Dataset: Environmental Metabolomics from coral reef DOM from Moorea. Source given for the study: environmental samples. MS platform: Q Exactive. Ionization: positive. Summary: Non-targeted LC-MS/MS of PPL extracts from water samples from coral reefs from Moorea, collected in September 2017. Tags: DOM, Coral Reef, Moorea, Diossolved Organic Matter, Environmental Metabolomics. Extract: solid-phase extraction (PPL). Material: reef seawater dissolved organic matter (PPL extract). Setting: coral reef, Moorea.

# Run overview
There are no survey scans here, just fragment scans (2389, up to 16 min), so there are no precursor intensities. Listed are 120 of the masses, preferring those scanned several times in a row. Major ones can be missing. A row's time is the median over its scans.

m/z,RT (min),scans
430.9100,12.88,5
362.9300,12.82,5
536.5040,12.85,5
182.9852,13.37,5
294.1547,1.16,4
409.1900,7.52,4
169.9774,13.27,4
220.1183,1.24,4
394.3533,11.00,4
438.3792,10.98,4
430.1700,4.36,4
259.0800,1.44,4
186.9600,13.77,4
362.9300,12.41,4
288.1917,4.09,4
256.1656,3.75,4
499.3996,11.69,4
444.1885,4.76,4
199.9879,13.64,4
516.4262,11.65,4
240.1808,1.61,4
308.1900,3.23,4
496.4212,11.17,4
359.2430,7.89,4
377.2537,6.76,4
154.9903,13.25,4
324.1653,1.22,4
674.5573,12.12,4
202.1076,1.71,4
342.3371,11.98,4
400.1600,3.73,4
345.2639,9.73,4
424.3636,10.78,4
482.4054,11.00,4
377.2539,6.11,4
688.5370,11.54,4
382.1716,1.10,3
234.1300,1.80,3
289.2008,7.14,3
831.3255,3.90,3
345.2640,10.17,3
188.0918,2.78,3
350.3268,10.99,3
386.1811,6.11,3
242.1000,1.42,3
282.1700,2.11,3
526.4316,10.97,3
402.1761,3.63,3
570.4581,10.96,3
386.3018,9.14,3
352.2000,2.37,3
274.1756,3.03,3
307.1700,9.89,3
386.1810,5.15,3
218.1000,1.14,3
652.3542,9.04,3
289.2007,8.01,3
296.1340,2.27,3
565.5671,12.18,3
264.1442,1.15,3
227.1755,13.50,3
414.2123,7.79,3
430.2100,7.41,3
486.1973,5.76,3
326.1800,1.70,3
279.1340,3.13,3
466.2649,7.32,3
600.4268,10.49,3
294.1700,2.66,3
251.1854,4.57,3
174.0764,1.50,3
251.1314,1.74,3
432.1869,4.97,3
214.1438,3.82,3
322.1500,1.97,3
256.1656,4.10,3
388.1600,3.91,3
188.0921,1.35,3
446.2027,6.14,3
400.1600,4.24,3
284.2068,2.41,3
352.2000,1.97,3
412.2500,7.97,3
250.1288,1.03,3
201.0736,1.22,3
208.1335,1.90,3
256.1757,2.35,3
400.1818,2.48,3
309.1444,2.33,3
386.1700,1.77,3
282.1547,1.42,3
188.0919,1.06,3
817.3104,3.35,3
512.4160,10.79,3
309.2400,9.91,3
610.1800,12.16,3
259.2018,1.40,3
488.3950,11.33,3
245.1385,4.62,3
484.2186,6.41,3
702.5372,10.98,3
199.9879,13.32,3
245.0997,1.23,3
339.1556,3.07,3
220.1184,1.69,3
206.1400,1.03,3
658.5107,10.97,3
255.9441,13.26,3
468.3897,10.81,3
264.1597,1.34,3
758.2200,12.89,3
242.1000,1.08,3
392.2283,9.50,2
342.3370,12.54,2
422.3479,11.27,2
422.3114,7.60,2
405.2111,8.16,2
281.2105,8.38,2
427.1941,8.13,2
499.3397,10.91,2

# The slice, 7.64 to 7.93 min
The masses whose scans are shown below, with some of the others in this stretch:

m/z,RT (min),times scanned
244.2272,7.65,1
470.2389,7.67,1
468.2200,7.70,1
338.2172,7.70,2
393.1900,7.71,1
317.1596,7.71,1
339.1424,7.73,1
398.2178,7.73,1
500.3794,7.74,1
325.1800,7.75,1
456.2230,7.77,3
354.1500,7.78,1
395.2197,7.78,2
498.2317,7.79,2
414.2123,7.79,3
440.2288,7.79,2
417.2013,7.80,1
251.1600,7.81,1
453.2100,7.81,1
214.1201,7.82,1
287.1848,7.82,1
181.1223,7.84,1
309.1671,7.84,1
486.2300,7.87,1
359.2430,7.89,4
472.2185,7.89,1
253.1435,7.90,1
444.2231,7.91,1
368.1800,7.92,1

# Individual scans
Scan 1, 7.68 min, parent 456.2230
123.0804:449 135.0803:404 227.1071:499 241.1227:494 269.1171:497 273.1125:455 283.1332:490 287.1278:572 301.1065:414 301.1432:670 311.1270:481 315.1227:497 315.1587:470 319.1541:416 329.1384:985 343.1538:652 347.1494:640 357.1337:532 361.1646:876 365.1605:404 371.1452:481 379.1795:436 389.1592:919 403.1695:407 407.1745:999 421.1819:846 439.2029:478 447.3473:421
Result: Ion C22H34NO9+, likely [M+NH4]+ of C22H30O9; structure open. Confidence 0.96.

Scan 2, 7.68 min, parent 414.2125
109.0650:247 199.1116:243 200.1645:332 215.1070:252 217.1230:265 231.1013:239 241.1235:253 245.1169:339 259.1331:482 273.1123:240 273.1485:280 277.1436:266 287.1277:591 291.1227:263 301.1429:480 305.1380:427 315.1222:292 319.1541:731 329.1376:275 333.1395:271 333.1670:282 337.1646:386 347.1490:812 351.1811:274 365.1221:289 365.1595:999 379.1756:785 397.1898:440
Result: Composition C20H32NO8+; not identified further. Confidence 1.00.

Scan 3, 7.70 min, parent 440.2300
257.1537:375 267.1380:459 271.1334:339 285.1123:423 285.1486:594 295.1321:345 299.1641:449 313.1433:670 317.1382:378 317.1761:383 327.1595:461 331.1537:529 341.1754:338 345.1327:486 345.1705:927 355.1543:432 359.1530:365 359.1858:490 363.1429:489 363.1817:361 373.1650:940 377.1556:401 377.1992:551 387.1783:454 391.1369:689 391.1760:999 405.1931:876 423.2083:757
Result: Ion C22H34NO8+, likely [M+NH4]+ of C22H30O8; structure open.

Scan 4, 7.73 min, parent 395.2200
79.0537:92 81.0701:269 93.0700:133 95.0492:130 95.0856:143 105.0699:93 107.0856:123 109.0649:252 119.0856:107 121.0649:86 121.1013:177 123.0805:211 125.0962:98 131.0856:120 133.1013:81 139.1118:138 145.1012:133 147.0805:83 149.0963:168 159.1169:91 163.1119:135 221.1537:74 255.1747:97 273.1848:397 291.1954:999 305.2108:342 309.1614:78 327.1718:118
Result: Tentative composition C19H36ClO6+. This ion alone may not settle the call. Confidence 0.82.

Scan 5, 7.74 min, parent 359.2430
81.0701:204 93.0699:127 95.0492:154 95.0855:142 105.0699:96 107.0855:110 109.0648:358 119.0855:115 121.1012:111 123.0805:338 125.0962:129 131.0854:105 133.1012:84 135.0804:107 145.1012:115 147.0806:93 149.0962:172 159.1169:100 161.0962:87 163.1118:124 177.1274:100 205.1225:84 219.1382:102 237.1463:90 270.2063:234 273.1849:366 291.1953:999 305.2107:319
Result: Assigned ions: 291.1953 C18H27O3+, 273.1849 C18H25O2+. Ion C19H35O6+, likely [M+H]+ of C19H34O6; structure open. Confidence 0.95. Class: Fatty Acyls.

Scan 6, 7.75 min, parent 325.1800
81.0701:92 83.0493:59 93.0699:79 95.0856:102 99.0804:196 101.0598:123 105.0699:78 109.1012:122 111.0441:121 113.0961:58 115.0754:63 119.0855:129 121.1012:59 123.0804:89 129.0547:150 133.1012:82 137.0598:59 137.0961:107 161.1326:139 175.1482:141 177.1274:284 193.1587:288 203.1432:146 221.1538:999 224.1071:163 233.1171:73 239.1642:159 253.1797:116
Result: Fragment formulas: 221.1538 C14H21O2+, 203.1432 C14H19O+, 193.1587 C13H21O+, 177.1274 C12H17O+, 129.0547 C6H9O3+, 99.0804 C6H11O+. Composition C21H25O3+; not identified further. Confidence 0.91.

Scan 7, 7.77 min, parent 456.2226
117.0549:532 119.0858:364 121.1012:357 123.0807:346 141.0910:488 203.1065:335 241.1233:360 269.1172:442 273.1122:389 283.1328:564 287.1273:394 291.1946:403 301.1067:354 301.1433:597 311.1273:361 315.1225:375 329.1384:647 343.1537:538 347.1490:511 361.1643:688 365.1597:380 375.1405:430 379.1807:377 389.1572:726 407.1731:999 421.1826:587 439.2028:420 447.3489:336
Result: Ion C22H34NO9+, likely [M+NH4]+ of C22H30O9; structure open. Confidence 0.91.

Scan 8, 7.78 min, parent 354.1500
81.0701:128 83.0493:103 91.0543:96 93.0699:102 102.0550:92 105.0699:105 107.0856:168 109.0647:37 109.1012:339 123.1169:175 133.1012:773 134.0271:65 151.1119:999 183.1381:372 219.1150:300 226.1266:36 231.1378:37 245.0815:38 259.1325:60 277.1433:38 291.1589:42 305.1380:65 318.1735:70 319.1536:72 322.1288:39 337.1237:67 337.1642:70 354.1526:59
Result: Fragments with one fitting formula: 151.1119 C10H15O+, 133.1012 C10H13+, 123.1169 C9H15+, 109.1012 C8H13+, 107.0856 C8H11+.

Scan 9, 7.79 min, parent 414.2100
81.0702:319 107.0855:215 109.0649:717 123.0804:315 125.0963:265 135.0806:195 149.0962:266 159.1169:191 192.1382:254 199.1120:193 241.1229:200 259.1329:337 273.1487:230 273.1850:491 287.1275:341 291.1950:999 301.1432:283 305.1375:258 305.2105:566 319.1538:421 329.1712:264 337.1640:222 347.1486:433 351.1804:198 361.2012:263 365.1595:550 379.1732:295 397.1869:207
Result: Tentative composition C18H33NNaO8+. This ion alone may not settle the call. Confidence 0.55.

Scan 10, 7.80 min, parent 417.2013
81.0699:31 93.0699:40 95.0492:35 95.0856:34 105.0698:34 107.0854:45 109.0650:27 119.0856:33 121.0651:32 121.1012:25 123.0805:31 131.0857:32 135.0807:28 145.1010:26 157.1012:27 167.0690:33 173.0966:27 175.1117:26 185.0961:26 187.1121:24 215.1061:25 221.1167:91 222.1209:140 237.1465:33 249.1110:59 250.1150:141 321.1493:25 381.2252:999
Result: Ion C19H35ClNaO6+, likely [M+Na]+ of C19H35ClO6; structure open. This ion alone may not settle the call. Confidence 0.82.

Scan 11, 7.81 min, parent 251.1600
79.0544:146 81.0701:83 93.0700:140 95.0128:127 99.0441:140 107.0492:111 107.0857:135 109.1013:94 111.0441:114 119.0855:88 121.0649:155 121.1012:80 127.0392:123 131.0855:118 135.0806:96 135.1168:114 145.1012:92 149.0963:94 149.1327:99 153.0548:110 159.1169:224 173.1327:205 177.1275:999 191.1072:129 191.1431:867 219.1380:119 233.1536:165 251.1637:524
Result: Fragments with one fitting formula: 109.1013 C8H13+, 99.0441 C5H7O2+, 81.0701 C6H9+.

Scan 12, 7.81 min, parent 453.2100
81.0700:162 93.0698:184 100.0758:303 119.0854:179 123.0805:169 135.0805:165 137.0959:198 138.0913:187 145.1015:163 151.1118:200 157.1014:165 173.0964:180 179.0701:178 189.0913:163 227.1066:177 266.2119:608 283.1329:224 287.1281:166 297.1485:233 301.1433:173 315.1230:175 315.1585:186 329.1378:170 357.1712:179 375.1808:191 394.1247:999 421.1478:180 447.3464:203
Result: Fragments with one fitting formula: 151.1118 C10H15O+, 138.0913 C8H12NO+, 137.0959 C9H13O+, 100.0758 C5H10NO+, 93.0698 C7H9+.

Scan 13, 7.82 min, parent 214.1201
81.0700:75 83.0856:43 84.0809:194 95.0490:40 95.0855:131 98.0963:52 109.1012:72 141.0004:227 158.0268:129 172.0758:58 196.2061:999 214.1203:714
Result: Composition C12H17NNaO+; not identified further. This ion alone may not settle the call.

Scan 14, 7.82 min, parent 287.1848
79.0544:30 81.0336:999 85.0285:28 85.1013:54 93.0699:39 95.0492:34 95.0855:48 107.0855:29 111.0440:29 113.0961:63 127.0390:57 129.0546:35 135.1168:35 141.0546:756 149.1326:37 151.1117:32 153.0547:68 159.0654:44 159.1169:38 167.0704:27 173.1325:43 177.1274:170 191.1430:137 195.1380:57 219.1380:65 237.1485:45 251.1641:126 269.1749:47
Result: Ion C15H27O5+, likely [M+H]+ of C15H26O5; structure open. This scan alone may not settle the call. Confidence 0.83.

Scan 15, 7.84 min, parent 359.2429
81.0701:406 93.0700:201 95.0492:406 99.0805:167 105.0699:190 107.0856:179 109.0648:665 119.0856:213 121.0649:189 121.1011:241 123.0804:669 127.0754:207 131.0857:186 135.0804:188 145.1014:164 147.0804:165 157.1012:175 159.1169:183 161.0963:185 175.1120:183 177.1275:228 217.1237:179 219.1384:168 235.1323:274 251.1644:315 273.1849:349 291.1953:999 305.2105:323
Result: Ion C19H35O6+, likely [M+H]+ of C19H34O6; structure open. This scan alone may not settle the call. Confidence 0.87.

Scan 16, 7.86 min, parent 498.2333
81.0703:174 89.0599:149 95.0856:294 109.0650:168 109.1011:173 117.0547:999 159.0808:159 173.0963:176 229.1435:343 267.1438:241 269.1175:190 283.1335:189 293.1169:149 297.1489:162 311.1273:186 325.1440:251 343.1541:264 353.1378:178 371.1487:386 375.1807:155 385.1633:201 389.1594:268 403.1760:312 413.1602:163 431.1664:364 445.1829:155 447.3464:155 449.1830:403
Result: Tentative composition C24H36NO10+. Confidence 0.86.

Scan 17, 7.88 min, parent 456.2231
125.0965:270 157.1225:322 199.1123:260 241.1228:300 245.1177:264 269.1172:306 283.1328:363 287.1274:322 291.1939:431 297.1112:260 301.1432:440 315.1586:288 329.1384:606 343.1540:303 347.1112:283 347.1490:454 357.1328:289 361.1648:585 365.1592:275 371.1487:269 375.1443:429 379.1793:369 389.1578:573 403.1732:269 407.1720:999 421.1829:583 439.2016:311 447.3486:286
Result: Assigned product ions: 375.1443 C20H23O7+, 361.1648 C20H25O6+, 347.1490 C19H23O6+, 329.1384 C19H21O5+. Ion C22H34NO9+, likely [M+NH4]+ of C22H30O9; structure open. Confidence 0.94.

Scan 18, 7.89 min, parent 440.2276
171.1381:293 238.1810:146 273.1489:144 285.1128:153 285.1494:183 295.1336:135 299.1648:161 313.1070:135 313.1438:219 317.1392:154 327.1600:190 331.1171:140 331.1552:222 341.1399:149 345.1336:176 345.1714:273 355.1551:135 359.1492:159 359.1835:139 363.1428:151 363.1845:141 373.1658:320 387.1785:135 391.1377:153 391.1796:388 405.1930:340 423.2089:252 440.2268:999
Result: Composition C22H34NO8+; not identified further.

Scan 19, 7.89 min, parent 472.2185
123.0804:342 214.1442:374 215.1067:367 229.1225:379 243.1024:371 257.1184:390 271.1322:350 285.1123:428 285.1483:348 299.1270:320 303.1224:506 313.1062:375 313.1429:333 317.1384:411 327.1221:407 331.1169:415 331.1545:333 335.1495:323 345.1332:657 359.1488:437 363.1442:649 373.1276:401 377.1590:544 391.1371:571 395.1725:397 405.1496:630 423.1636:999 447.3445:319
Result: Assigned product ions: 377.1590 C20H25O7+, 373.1276 C20H21O7+, 363.1442 C19H23O7+, 359.1488 C20H23O6+, 345.1332 C19H21O6+, 327.1221 C19H19O5+. Composition C22H34NO10+; not identified further. Confidence 0.99.

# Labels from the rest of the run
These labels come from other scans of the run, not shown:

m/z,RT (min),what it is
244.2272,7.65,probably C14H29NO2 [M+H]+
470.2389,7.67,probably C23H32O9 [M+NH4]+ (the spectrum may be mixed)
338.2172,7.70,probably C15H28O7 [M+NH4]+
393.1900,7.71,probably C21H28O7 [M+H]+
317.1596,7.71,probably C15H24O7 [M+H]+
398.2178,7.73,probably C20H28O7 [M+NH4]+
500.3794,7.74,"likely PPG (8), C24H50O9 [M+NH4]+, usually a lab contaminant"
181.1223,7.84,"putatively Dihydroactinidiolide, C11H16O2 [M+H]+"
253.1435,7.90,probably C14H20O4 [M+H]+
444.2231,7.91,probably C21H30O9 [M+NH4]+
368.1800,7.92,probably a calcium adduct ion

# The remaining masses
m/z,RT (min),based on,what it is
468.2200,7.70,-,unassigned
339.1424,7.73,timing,probably [M+Na]+ of the molecule that gives 317.1596 (C15H24O7)
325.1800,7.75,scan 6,C21H25O3+
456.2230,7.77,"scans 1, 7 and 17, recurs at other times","probably C22H30O9 [M+NH4]+ (perhaps background, or a peak's tail)"
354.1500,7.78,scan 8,unassigned
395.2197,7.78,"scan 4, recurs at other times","tentatively C19H36ClO6+ (perhaps background, or a peak's tail)"
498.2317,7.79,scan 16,tentatively C24H36NO10+
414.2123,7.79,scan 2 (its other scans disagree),C20H32NO8+
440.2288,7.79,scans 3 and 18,probably C22H30O8 [M+NH4]+
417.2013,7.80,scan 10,probably C19H35ClO6 [M+Na]+
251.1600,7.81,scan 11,unassigned
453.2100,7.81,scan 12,unassigned
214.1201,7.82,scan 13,probably C12H17NNaO+
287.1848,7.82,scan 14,probably C15H26O5 [M+H]+
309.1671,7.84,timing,probably [M+Na]+ of the molecule that gives 287.1848 (C15H26O5)
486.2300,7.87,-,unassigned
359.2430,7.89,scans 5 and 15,probably C19H34O6 [M+H]+
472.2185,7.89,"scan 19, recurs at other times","C22H34NO10+ (perhaps background, or a peak's tail)"

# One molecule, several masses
- At 7.71 min, 2 masses probably come from one molecule, C15H24O7: 317.1596 [M+H]+ and 339.1424 [M+Na]+.
- At 7.82 min, 2 masses probably come from one molecule, C15H26O5: 287.1848 [M+H]+ and 309.1671 [M+Na]+.